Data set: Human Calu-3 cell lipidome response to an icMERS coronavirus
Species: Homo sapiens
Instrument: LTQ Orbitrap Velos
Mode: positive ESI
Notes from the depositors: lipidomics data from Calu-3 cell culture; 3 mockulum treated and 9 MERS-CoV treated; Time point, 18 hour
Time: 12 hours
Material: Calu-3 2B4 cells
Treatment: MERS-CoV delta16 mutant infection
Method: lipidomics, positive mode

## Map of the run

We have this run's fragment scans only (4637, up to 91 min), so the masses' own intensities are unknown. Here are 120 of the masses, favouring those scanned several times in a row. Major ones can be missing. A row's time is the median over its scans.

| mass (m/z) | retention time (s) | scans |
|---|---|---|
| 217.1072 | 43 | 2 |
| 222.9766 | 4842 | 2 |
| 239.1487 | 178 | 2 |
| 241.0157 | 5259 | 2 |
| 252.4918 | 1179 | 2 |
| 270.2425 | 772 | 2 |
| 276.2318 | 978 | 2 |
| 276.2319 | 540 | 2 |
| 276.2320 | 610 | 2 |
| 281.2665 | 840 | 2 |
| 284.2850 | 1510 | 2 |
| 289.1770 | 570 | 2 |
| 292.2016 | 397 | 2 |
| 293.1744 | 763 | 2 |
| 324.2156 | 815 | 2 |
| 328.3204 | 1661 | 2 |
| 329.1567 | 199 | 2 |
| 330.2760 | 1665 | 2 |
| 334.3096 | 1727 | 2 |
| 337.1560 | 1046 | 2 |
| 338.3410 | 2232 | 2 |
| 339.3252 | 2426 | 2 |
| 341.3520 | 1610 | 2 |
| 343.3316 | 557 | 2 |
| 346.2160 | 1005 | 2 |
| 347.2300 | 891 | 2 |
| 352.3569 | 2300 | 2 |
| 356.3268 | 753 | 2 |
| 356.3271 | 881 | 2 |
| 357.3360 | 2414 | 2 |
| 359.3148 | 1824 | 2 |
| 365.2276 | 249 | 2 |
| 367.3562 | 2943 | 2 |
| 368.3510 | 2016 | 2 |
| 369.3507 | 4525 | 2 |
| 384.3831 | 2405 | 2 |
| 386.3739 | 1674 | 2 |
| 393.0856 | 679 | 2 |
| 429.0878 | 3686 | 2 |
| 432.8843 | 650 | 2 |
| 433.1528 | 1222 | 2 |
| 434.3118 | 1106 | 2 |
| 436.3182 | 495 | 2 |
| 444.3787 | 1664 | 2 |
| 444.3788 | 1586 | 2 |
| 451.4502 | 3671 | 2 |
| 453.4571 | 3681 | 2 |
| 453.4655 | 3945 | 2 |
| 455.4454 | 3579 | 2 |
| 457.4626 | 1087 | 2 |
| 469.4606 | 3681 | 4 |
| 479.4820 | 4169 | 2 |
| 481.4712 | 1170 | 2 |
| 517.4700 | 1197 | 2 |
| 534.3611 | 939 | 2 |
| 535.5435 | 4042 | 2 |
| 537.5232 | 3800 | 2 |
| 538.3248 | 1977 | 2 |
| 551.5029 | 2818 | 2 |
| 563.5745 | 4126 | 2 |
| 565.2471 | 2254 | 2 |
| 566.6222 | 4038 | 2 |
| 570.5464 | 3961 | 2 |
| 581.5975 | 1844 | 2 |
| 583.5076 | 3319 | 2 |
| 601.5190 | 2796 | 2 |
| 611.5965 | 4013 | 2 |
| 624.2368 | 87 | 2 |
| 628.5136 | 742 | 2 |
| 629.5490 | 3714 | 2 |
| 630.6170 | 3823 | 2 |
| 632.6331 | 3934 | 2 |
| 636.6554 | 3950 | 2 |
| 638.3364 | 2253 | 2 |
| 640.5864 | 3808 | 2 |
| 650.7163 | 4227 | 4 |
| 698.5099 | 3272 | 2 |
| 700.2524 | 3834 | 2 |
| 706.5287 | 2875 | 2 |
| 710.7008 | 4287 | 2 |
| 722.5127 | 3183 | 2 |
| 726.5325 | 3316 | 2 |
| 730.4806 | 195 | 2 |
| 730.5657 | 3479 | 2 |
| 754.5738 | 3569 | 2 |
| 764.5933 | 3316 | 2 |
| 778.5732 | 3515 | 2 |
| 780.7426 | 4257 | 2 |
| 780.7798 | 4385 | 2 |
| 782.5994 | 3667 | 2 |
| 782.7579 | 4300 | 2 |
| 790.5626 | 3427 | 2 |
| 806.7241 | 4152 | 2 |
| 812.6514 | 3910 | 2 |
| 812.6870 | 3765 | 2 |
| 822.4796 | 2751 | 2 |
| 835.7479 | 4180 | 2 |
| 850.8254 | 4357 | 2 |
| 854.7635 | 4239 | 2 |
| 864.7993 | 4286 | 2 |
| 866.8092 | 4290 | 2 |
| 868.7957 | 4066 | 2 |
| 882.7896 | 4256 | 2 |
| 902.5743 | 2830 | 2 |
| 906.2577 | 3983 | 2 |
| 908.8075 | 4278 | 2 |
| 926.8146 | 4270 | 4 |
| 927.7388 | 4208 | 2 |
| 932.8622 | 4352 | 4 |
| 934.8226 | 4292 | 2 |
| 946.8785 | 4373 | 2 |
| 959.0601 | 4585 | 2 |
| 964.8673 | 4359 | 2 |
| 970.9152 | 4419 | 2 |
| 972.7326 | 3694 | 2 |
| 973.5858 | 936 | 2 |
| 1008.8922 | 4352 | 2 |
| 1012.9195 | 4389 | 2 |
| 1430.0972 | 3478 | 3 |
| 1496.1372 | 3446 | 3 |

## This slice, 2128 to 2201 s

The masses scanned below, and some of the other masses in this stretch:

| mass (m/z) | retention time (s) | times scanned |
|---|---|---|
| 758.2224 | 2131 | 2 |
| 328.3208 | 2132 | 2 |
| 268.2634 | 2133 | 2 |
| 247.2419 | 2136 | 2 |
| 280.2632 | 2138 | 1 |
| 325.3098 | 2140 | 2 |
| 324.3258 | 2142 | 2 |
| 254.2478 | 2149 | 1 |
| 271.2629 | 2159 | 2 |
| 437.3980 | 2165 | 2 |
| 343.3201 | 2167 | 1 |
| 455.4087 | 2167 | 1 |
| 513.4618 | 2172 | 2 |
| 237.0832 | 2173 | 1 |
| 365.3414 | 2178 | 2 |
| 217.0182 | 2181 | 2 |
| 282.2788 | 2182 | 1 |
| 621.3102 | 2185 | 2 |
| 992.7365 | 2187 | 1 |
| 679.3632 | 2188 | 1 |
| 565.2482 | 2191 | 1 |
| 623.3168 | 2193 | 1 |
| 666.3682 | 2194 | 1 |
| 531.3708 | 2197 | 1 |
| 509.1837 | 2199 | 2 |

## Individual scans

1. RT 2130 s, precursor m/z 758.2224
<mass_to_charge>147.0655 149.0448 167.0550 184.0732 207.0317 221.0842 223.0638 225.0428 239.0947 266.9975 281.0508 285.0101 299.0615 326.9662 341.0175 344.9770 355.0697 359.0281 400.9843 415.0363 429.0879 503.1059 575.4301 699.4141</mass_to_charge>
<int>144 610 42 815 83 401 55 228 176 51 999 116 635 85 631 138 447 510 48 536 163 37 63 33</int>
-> Fragments with one fitting formula: 149.0448 C5H9O5+, 147.0655 C6H11O4+.

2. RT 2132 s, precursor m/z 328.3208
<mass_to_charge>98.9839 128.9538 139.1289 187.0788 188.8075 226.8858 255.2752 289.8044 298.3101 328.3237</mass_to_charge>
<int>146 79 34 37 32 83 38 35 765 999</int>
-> Losses from the precursor: CH2O to 298.3101. Ranked ion formulas (unconfirmed): C20H42NO2+ 0.17.

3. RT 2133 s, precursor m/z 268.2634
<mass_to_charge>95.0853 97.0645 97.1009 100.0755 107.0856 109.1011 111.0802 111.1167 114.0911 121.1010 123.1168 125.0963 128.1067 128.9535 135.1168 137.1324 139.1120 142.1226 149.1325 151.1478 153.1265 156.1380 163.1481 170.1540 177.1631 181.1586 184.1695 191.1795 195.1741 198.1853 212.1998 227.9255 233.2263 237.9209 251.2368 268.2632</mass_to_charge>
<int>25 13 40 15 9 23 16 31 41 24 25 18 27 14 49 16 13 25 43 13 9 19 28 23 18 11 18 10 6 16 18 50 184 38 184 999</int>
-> Fragments: 251.2368 C17H31O+, 233.2263 C17H29+, 135.1168 C10H15+. Composition C17H34NO+; not identified further.

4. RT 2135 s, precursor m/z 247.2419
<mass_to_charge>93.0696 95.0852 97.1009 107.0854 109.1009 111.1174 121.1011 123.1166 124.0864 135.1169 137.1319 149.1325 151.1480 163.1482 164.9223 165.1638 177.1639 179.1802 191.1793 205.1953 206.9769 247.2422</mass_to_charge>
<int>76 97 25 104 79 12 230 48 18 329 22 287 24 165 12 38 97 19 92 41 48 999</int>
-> Fragments: 149.1325 C11H17+, 135.1169 C10H15+, 121.1011 C9H13+. Composition C18H31+; not identified further.

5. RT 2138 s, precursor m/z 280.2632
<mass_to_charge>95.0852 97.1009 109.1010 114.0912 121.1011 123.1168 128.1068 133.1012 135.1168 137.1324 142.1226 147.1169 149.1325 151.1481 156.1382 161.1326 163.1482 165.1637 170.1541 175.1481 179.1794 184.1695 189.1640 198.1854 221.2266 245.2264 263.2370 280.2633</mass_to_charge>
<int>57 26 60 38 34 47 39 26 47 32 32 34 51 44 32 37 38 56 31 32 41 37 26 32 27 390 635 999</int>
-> Assigned product ions: 263.2370 C18H31O+, 245.2264 C18H29+, 165.1637 C12H21+, 149.1325 C11H17+, 109.1010 C8H13+, 95.0852 C7H11+. Composition C18H34NO+; not identified further.

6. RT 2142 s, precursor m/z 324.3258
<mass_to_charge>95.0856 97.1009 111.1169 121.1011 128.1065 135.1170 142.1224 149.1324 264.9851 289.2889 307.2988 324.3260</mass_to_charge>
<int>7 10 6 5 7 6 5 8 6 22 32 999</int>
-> Losses from the precursor: NH3 to 307.2988, H2O + NH3 to 289.2889. Peaks explained: 307.2988 C21H39O+, 289.2889 C21H37+, 149.1324 C11H17+, 97.1009 C7H13+. A weak lead: FA 21:1 amide, C21H41NO, [M+H]+.

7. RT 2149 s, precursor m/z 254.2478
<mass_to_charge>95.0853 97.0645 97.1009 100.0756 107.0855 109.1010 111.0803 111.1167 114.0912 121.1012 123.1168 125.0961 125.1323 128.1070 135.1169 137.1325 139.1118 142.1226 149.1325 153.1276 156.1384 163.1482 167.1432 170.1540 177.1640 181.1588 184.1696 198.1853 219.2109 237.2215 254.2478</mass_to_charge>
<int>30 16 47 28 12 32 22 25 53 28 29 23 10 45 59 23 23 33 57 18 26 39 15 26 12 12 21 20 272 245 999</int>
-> Fragment formulas: 237.2215 C16H29O+, 219.2109 C16H27+. Likely formula C16H31NO ([M+H]+, ion C16H32NO+). Likely class: Fatty Acyls.

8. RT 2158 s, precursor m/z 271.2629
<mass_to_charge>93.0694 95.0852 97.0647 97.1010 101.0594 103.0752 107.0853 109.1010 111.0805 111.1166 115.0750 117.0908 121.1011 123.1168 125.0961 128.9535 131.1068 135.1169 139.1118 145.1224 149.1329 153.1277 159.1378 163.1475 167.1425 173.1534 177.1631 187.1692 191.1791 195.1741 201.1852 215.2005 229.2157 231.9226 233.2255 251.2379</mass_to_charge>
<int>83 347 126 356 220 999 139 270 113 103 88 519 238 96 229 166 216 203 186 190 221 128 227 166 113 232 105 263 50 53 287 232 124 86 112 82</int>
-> Fragments: 117.0908 C6H13O2+, 103.0752 C5H11O2+, 97.1010 C7H13+. Likely formula C17H34O2 ([M+H]+, ion C17H35O2+). Likely class: Fatty Acyls.
Structure candidates for C17H34O2 [M+H]+, most likely first:
- 20% Methyl hexadecanoate, CCCCCCCCCCCCCCCC(=O)OC
- 4% FA 17:0, CCCCCCCCCCCCCCCCC(=O)O
- 76% none of these

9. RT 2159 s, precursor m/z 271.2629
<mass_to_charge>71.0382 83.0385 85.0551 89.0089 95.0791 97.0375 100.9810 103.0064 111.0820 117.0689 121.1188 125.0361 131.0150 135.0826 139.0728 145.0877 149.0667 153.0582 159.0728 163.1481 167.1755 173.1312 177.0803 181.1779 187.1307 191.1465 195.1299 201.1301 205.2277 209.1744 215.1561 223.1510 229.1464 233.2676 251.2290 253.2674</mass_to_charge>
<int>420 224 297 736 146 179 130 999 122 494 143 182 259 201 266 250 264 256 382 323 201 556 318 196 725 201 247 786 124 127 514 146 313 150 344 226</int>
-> Composition C17H35O2+; not identified further. This scan alone may not settle the call. Much of the strong signal is not assigned to this ion.

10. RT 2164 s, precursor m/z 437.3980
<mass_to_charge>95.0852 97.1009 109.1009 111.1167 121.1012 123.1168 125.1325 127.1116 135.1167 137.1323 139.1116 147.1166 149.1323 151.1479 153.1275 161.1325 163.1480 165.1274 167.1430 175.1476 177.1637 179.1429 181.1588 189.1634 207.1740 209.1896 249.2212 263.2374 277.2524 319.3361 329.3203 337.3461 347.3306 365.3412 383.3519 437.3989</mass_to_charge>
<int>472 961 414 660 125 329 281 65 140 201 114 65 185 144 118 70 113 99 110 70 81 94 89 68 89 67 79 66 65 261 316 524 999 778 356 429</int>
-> Peaks explained: 347.3306 C24H43O+, 97.1009 C7H13+. Best ion formula, uncertain: C28H53O3+.

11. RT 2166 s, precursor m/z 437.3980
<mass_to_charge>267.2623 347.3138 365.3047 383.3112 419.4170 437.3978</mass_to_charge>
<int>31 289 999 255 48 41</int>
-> Best ion formula, uncertain: C28H53O3+. This scan alone may not settle the call.

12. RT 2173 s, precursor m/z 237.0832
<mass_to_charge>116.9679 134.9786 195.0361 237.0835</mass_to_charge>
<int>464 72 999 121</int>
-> Reads as inorganic or metal-containing ion.

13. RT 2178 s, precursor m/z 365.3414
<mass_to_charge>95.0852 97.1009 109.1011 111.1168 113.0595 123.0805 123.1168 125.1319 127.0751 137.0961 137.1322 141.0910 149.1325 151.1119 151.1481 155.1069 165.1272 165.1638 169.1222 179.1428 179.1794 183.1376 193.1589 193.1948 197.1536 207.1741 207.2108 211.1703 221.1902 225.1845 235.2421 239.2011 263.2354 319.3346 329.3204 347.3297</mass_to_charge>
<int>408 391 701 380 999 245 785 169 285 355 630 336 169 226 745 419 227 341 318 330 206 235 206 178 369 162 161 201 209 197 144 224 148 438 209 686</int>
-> Peaks explained: 123.1168 C9H15+, 113.0595 C6H9O2+. Composition C24H45O2+; not identified further.

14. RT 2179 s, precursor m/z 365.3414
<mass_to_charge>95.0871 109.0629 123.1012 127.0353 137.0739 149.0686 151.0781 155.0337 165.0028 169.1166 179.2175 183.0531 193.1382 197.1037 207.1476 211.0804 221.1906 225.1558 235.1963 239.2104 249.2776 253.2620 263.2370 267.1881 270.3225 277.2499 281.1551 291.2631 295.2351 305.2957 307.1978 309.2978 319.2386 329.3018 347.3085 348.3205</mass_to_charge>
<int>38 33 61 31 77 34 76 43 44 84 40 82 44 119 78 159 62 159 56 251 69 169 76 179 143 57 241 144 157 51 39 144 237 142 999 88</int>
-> Composition C24H45O2+; not identified further. This scan alone may not settle the call. Much of the strong signal is not assigned to this ion.

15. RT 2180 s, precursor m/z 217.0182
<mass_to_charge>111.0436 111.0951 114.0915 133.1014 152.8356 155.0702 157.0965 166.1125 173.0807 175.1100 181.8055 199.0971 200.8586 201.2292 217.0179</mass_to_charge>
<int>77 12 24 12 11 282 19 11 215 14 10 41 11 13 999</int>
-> Not annotated.

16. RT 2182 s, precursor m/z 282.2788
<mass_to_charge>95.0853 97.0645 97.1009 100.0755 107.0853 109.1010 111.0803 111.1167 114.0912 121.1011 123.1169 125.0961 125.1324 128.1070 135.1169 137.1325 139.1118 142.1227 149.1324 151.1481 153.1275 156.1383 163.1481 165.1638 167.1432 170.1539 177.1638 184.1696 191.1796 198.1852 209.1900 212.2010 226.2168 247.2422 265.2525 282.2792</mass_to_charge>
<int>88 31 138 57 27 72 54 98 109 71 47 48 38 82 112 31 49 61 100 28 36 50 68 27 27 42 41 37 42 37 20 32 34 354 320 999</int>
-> Assigned ions: 265.2525 C18H33O+, 247.2422 C18H31+. C18H35NO, seen as [M+H]+: FA 18:1 amide. Compound class: fatty acid amide.

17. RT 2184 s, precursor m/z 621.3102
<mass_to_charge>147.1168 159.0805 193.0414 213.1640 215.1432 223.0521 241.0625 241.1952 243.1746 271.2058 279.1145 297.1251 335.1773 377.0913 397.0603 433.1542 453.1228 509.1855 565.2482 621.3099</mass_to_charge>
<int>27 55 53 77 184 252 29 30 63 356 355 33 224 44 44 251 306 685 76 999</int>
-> Assigned ions: 509.1855 C25H35O7P2+, 453.1228 C21H27O7P2+, 433.1542 C19H31O7P2+, 279.1145 C15H20O3P+, 271.2058 C19H27O+, 223.0521 C11H12O3P+. Likely formula C33H50O7P2 ([M+H]+, ion C33H51O7P2+). Likely class: Benzene and substituted derivatives.

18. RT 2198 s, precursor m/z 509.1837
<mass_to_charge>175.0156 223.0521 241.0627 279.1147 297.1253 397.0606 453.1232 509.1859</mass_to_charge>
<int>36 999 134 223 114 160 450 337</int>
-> Reads as metal adduct ion.

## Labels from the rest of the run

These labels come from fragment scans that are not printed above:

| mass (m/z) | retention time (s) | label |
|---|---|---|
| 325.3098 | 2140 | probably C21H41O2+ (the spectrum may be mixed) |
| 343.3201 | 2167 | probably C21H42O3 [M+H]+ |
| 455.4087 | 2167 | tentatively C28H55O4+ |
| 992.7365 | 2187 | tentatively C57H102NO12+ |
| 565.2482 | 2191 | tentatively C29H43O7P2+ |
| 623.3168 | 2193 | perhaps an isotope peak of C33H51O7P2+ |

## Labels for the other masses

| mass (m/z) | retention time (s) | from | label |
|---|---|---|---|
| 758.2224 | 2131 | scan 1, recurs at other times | no label (perhaps background, or a peak's tail) |
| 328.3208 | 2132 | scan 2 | no label |
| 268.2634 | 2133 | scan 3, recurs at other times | C17H34NO+ (perhaps background, or a peak's tail) |
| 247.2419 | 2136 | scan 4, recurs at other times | C18H31+ (perhaps background, or a peak's tail) |
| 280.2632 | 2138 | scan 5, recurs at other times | C18H34NO+ (perhaps background, or a peak's tail) |
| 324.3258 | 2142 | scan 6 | tentatively FA 21:1 amide, C21H41NO [M+H]+, usually a lab contaminant |
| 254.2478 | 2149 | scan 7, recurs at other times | probably C16H31NO [M+H]+ (perhaps background, or a peak's tail) |
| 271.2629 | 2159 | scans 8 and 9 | probably C17H34O2 [M+H]+ |
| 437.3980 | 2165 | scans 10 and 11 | tentatively C28H53O3+ |
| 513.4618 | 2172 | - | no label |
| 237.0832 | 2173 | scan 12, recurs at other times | probably an inorganic or metal-containing ion (perhaps background, or a peak's tail) |
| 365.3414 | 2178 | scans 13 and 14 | C24H45O2+ |
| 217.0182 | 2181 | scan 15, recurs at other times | no label (perhaps background, or a peak's tail) |
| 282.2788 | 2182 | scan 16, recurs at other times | putatively FA 18:1 amide, C18H35NO [M+H]+, usually a lab contaminant (perhaps background, or a peak's tail) |
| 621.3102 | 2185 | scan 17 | probably C33H50O7P2 [M+H]+ |
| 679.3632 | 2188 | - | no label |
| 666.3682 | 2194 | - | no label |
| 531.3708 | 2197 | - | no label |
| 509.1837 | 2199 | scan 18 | probably a metal adduct ion |